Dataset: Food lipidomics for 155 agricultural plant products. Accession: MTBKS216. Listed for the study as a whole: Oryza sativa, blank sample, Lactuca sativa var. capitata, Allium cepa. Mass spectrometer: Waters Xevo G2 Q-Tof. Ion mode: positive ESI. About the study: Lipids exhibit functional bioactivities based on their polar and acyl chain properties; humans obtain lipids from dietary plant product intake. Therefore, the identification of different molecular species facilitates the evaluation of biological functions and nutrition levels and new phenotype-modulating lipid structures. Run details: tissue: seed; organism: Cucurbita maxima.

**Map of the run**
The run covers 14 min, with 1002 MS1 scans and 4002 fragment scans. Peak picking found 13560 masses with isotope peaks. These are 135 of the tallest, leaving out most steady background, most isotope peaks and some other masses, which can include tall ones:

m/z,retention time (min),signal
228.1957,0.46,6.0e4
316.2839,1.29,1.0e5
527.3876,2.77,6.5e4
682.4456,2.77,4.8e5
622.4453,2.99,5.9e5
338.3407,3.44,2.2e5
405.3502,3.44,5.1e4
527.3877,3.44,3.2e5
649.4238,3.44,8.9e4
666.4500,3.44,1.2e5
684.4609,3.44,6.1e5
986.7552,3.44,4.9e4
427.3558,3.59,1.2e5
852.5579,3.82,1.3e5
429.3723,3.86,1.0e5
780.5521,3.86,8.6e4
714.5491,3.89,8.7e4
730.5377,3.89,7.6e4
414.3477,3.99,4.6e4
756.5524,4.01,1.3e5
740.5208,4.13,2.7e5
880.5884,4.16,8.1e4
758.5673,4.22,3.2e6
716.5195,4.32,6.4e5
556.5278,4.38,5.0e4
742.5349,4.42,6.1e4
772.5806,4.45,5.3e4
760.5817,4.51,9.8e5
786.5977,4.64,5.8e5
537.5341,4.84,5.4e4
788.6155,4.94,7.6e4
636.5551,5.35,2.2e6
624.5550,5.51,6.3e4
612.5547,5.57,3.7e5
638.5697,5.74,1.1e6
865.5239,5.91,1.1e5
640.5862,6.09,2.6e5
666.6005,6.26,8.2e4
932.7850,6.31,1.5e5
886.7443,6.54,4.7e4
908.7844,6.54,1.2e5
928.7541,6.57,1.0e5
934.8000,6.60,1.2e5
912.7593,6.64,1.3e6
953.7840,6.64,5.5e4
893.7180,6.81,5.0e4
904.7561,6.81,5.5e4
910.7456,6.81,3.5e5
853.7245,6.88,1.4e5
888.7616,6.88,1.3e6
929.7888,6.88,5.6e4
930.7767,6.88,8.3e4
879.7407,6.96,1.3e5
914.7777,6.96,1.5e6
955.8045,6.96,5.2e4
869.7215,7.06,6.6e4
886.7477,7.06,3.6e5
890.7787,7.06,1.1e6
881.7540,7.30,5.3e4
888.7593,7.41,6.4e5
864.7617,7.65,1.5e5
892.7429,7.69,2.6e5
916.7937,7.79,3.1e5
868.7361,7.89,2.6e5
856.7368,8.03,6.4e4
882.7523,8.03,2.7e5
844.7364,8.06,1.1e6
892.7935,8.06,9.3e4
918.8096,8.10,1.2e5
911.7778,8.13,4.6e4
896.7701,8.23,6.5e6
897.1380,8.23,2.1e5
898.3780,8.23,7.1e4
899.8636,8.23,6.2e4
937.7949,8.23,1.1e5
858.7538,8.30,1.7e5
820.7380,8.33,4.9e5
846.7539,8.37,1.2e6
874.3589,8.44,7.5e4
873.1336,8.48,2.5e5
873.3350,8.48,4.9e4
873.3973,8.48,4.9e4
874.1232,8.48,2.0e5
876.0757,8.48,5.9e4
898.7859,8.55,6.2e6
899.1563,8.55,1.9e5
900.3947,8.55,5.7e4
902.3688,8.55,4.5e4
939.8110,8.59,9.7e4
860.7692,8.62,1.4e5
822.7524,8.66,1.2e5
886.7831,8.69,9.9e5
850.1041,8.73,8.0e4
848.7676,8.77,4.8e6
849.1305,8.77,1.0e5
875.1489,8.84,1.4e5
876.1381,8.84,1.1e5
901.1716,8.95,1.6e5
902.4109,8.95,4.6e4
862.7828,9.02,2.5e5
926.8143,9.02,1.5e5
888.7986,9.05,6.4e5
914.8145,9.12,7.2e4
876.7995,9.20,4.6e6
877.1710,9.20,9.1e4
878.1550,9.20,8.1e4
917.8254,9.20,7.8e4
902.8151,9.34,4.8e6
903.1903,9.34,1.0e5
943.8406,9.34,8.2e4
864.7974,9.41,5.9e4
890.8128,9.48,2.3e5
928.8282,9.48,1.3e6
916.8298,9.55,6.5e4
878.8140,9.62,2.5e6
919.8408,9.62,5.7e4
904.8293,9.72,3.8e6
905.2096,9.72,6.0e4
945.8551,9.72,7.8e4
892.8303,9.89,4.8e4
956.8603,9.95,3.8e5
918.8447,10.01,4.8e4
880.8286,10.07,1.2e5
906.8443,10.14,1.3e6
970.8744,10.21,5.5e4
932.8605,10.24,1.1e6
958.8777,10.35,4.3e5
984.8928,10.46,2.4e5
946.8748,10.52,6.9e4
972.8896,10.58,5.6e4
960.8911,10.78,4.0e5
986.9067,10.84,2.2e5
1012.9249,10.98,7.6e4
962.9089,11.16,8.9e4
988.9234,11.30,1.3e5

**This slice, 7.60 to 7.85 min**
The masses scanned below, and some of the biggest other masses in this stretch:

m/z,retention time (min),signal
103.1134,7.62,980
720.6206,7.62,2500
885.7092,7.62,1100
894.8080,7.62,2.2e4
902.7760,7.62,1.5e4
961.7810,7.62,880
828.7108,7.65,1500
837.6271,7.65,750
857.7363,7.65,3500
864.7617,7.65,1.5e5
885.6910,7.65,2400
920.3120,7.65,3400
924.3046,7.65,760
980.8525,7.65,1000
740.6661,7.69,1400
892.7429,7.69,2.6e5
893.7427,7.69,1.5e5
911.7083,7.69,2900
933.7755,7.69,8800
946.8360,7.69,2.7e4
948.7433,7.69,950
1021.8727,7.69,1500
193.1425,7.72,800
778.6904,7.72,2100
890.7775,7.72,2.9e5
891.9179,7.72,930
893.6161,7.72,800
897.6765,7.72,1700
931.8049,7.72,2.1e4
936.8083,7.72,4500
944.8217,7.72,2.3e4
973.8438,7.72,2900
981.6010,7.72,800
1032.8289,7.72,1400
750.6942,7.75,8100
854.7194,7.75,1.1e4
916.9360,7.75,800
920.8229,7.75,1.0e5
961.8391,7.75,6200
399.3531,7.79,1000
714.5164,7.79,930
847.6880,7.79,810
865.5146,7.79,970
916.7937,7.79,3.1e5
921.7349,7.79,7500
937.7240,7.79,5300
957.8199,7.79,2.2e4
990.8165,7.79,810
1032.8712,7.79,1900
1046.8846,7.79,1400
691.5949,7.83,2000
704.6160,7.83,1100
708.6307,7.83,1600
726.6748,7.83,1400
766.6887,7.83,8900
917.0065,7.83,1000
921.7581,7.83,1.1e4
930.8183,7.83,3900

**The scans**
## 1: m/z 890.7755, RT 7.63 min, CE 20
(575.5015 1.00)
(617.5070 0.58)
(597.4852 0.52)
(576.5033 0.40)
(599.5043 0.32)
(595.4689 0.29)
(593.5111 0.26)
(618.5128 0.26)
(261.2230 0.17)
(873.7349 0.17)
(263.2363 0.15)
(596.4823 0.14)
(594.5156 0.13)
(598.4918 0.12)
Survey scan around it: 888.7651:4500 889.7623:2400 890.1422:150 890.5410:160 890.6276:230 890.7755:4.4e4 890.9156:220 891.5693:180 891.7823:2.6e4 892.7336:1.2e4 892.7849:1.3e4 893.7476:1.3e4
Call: The ion is C55H104NO7+. A better scan would help confirm this.

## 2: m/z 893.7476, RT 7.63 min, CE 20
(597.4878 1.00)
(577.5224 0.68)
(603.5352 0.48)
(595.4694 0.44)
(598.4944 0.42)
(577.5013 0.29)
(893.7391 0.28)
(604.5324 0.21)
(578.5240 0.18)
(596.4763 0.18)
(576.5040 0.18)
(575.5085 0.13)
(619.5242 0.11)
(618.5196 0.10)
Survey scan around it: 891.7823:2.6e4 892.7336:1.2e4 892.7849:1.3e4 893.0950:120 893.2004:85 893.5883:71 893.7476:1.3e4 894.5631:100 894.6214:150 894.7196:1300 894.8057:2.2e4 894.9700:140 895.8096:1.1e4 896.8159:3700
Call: Best ion formula, uncertain: C58H99O6+.

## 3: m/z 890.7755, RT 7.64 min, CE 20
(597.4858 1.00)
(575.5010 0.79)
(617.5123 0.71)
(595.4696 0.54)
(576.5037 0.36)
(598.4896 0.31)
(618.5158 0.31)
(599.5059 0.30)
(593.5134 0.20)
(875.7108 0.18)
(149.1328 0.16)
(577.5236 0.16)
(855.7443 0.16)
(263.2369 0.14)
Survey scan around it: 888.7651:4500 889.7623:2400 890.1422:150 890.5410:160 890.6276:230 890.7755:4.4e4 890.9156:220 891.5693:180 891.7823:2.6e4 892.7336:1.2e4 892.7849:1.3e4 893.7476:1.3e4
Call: Neutral losses: H2O + NH3 to 855.7443. Assigned product ions: 617.5123 C39H69O5+, 593.5134 C37H69O5+, 575.5010 C37H67O4+. The ion is C55H104NO7+.

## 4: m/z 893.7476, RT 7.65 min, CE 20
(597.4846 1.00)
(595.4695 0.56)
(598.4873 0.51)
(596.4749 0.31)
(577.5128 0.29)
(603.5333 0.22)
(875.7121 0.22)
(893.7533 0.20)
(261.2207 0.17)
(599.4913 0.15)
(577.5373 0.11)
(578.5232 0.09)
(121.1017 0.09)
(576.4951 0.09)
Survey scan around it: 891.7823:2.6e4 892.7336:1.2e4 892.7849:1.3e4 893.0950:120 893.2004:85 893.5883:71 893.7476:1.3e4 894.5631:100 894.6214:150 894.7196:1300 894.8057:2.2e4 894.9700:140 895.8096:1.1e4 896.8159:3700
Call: Fragments with one fitting formula: 121.1017 C9H13+. No formula scored well. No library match.

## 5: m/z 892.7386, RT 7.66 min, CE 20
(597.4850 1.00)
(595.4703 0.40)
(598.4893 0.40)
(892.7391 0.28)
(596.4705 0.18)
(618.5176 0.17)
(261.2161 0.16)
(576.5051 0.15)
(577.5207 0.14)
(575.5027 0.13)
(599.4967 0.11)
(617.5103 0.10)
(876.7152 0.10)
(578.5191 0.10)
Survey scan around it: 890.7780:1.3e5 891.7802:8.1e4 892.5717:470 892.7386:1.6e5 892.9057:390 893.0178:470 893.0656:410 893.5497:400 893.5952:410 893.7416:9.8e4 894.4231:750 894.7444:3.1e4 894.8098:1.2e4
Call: Assigned ions: 597.4850 C39H65O4+, 596.4705 C38H62NO4+, 595.4703 C39H63O4+. Level 3: TG 54:8 | C57H94O6 | [M+NH4]+.

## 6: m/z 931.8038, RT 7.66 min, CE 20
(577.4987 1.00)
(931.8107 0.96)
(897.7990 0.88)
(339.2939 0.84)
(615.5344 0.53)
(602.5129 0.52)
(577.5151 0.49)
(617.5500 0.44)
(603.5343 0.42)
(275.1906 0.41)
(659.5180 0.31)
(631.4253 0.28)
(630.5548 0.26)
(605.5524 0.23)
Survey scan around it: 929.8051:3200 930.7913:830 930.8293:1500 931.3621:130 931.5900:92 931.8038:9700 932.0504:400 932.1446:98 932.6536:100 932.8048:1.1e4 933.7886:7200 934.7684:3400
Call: Best ion formula, uncertain: C57H107N2O7+. This ion alone may not settle the call.

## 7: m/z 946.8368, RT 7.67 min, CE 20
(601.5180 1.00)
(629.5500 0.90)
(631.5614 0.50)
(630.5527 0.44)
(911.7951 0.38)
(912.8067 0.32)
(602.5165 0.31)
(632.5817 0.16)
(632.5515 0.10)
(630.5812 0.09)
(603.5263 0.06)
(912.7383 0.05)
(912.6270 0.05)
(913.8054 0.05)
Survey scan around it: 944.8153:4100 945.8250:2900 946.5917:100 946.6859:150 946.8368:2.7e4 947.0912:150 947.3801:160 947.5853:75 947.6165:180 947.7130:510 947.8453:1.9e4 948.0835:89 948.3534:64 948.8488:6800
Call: The ion is C59H112NO7+. A better scan would help confirm this.

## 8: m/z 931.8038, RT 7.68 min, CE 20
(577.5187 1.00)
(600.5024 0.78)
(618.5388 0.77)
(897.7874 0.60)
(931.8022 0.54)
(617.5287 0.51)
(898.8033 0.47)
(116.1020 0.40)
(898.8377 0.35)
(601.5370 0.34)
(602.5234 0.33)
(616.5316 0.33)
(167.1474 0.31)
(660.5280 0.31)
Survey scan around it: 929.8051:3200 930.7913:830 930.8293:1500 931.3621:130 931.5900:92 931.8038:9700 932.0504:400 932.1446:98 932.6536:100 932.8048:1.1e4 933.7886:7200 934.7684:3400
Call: The ion is C57H107N2O7+. This ion alone may not settle the call.

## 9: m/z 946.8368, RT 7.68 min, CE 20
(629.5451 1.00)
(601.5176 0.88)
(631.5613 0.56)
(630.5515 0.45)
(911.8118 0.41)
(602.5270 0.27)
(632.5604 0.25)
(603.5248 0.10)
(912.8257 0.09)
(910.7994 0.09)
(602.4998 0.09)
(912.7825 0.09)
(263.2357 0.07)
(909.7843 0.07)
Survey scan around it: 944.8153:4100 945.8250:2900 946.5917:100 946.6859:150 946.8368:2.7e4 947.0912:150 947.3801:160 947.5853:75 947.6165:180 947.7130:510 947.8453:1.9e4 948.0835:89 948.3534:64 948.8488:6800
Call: Fragments: 631.5613 C41H75O4+, 601.5176 C39H69O4+. Best ion formula, uncertain: C59H112NO7+.

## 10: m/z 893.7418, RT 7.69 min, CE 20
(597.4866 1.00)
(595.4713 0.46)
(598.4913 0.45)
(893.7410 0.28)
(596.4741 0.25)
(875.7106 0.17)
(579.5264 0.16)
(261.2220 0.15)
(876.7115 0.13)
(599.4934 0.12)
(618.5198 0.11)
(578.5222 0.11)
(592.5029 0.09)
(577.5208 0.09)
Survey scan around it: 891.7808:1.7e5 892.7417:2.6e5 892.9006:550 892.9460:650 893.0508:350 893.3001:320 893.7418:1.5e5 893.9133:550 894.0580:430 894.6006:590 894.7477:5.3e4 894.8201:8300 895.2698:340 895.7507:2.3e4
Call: Best ion formula, uncertain: C57H98NO6+.

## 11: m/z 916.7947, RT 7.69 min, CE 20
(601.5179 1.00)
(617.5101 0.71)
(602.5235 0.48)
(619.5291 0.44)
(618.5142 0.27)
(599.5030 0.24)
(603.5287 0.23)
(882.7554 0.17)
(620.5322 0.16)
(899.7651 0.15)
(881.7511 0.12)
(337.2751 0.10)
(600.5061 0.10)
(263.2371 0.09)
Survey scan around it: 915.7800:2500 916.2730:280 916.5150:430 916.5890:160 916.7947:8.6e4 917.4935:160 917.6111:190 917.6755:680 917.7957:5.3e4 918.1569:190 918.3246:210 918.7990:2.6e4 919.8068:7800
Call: Peaks explained: 617.5101 C39H69O5+, 601.5179 C39H69O4+. Best ion formula, uncertain: C57H106NO7+.

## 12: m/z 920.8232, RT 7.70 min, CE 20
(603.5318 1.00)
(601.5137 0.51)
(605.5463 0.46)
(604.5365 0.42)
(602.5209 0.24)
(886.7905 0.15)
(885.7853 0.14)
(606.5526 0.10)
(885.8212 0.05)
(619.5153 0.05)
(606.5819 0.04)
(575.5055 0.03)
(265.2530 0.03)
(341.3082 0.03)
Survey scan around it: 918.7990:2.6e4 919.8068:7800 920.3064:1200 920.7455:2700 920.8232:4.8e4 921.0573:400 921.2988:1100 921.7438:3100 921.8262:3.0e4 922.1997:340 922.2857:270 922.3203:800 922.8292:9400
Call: Neutral losses: H2O + NH3 to 885.7853. Assigned ions: 886.7905 C56H104NO6+, 885.7853 C57H105O6+, 605.5463 C39H73O4+, 603.5318 C39H71O4+. Best ion formula, uncertain: C57H110NO7+.

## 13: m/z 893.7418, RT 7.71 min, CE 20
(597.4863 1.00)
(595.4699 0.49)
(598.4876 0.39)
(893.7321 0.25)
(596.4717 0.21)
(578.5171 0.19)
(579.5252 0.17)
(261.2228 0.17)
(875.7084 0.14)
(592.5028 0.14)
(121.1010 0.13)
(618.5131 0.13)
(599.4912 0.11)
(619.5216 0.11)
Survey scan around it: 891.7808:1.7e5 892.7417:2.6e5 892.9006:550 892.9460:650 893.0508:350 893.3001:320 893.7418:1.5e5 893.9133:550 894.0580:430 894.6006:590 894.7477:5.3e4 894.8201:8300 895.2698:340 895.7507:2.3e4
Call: The ion is C57H98NO6+. What was isolated is the M+1 isotope of that ion.

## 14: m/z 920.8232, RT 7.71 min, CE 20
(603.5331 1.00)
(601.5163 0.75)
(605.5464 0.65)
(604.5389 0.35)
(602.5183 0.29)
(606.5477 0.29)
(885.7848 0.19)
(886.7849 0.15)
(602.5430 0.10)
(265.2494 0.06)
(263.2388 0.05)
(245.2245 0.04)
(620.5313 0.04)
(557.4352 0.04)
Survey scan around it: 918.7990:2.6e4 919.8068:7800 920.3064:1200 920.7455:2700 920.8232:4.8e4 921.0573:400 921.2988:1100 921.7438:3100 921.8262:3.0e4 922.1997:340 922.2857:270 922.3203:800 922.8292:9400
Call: Neutral losses: H2O + NH3 to 885.7848. Peaks explained: 886.7849 C56H104NO6+, 885.7848 C57H105O6+, 605.5464 C39H73O4+, 603.5331 C39H71O4+, 263.2388 C18H31O+. Best ion formula, uncertain: C57H110NO7+.

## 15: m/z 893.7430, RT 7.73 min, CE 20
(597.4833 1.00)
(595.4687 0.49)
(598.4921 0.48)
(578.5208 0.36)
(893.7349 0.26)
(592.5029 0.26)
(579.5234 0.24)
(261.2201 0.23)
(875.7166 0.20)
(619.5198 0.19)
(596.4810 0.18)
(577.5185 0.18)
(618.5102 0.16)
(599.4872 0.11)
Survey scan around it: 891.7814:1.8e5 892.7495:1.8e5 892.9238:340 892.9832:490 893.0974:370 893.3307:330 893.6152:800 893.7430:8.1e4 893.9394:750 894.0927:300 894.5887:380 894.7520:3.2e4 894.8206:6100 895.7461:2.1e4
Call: The ion is C57H98NO6+. Likely class: Glycerolipids. What was isolated is the M+1 isotope of that ion.

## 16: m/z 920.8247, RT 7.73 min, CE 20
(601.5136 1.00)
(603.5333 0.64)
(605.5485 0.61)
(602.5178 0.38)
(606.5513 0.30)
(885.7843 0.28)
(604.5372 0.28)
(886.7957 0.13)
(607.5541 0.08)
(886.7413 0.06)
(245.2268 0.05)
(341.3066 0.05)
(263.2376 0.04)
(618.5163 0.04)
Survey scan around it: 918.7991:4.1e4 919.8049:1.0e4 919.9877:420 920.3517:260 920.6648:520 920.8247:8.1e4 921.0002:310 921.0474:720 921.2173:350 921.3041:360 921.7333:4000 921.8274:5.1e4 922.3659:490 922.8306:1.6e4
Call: Assigned ions: 605.5485 C39H73O4+, 603.5333 C39H71O4+. The ion is C57H110NO7+.

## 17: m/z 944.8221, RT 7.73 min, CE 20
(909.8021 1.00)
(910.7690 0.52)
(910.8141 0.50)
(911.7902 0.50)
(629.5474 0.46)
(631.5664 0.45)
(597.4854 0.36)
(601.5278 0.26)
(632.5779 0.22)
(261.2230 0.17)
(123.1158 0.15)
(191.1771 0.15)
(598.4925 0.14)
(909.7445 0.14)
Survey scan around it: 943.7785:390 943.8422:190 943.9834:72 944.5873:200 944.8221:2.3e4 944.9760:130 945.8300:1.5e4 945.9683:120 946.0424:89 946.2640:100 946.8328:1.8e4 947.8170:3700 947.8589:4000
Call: Best ion formula, uncertain: C59H110NO7+. A better scan would help confirm this.

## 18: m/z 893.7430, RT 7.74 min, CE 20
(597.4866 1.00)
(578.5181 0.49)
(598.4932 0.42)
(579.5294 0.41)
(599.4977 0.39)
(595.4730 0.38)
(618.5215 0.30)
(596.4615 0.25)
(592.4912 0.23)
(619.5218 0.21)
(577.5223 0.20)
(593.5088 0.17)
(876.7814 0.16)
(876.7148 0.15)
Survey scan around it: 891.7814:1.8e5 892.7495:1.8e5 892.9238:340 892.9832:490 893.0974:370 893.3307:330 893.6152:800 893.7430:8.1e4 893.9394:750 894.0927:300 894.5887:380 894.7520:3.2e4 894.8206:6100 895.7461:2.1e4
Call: Neutral losses: NH3 to 876.7148. The ion is C57H98NO6+. What was isolated is the M+1 isotope of that ion.

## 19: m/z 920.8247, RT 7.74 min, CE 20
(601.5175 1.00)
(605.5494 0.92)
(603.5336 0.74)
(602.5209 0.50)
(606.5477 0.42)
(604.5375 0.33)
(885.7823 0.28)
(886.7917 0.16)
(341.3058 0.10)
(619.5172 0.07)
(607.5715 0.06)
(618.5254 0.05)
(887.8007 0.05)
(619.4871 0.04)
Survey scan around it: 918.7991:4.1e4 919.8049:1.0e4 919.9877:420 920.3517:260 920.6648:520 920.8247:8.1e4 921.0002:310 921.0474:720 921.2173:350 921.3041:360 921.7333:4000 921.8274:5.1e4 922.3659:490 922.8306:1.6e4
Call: Fragment formulas: 886.7917 C56H104NO6+, 606.5477 C38H72NO4+, 605.5494 C39H73O4+, 603.5336 C39H71O4+. The ion is C57H110NO7+.

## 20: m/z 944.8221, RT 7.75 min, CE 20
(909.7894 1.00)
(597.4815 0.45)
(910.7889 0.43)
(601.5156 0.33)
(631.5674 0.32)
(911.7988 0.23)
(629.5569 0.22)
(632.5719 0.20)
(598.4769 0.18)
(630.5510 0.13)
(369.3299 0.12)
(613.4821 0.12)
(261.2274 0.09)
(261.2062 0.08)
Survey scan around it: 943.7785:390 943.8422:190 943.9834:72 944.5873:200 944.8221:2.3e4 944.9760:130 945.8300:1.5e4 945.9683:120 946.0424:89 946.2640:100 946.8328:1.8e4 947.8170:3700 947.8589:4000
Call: Neutral losses: H2O + NH3 to 909.7894. Best ion formula, uncertain: C59H110NO7+. A better scan would help confirm this.

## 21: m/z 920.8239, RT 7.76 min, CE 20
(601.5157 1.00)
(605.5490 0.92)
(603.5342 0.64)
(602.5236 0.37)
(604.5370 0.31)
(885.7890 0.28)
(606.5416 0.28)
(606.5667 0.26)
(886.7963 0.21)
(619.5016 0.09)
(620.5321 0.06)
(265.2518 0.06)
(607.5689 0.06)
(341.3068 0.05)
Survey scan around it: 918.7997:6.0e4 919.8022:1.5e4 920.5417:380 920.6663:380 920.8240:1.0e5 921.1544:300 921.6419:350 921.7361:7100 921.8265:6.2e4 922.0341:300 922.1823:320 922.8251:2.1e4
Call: Neutral losses: H2O + NH3 to 885.7890. Assigned ions: 885.7890 C57H105O6+, 605.5490 C39H73O4+, 603.5342 C39H71O4+. The ion is C57H110NO7+.

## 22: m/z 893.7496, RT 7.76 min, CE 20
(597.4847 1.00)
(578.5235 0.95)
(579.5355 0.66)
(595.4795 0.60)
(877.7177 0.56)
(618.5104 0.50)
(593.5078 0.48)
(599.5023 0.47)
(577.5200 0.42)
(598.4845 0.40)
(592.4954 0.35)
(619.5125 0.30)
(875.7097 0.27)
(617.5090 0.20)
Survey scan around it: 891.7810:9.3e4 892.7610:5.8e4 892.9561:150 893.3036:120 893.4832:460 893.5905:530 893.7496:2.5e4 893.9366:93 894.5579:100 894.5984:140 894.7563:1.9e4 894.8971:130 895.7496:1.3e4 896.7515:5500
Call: No formula scored well. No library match.

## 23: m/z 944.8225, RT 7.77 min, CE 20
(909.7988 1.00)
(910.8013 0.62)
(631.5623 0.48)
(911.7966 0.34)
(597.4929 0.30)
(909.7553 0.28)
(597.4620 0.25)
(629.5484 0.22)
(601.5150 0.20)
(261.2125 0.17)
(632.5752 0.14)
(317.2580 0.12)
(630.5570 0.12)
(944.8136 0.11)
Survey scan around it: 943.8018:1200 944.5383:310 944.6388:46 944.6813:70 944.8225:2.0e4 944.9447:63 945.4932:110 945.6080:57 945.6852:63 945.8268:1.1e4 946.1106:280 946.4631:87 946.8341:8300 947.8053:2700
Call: Fragments: 631.5623 C41H75O4+, 629.5484 C41H73O4+, 601.5150 C39H69O4+. Best ion formula, uncertain: C59H110NO7+.

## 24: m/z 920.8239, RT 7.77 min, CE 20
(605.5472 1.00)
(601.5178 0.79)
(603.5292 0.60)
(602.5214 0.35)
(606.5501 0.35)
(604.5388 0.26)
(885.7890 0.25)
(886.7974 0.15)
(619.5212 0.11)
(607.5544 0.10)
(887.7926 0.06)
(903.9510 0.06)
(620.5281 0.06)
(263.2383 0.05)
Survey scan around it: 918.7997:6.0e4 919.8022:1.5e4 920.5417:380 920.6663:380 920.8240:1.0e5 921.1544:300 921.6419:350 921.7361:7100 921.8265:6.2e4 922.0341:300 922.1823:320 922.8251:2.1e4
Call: Assigned product ions: 885.7890 C57H105O6+, 605.5472 C39H73O4+. The ion is C57H110NO7+. Likely class: Glycerolipids.

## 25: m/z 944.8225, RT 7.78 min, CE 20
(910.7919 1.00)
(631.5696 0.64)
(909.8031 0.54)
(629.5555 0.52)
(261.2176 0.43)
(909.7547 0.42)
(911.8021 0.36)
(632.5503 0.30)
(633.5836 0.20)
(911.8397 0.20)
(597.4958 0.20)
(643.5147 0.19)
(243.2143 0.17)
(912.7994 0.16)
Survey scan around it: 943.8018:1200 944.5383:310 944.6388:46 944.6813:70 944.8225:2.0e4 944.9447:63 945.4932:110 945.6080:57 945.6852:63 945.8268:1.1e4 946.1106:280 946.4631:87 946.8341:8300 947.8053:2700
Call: Neutral losses: CH4O to 912.7994. Fragment formulas: 910.7919 C58H104NO6+, 632.5503 C36H74NO7+, 631.5696 C41H75O4+. Best ion formula, uncertain: C59H110NO7+.

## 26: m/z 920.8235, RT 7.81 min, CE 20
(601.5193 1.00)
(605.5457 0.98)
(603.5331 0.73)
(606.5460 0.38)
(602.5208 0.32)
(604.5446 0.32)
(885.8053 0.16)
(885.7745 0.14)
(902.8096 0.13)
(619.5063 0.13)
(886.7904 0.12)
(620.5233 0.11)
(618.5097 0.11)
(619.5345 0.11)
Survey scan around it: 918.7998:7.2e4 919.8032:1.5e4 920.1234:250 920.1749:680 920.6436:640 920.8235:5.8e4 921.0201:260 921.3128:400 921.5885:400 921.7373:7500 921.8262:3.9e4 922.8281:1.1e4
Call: The ion is C57H110NO7+.

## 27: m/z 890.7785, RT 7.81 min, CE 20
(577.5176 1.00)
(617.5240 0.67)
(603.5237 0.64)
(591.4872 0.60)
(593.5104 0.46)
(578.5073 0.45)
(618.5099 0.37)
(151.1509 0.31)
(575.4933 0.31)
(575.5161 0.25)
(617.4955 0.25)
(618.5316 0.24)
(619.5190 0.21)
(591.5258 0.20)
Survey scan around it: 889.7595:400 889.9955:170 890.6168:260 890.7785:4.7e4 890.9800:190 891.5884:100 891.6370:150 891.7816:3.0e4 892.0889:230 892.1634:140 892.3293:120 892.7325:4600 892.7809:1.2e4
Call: Fragments: 618.5316 C35H72NO7+, 618.5099 C38H68NO5+, 593.5104 C37H69O5+, 577.5176 C37H69O4+. Best ion formula, uncertain: C55H104NO7+.

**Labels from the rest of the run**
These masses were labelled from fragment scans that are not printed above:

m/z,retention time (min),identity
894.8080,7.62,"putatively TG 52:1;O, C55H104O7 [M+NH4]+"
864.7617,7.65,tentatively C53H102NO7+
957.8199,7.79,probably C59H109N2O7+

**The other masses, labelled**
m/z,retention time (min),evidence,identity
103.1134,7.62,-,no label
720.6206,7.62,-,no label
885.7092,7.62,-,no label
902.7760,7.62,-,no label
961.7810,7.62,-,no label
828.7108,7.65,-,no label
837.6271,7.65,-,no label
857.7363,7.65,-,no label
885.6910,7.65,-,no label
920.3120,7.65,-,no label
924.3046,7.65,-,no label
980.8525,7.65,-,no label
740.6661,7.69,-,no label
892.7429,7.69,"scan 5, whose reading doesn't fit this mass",no label
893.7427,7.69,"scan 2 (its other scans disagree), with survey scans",probably an isotope peak of 892.7429
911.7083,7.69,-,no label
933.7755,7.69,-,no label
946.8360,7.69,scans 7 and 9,probably C59H112NO7+
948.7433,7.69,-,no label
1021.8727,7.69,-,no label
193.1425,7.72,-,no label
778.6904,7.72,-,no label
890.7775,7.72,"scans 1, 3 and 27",probably C55H104NO7+
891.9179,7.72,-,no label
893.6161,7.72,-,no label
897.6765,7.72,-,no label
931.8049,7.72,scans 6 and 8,tentatively C57H107N2O7+
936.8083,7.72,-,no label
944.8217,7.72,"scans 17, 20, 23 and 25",tentatively C59H110NO7+
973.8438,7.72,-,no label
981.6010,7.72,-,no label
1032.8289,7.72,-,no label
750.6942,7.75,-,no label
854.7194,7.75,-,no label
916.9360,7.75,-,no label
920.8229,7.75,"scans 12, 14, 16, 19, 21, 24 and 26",tentatively C57H110NO7+
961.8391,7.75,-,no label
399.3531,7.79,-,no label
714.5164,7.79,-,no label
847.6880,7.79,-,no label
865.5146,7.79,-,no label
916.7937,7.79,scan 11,tentatively C57H106NO7+
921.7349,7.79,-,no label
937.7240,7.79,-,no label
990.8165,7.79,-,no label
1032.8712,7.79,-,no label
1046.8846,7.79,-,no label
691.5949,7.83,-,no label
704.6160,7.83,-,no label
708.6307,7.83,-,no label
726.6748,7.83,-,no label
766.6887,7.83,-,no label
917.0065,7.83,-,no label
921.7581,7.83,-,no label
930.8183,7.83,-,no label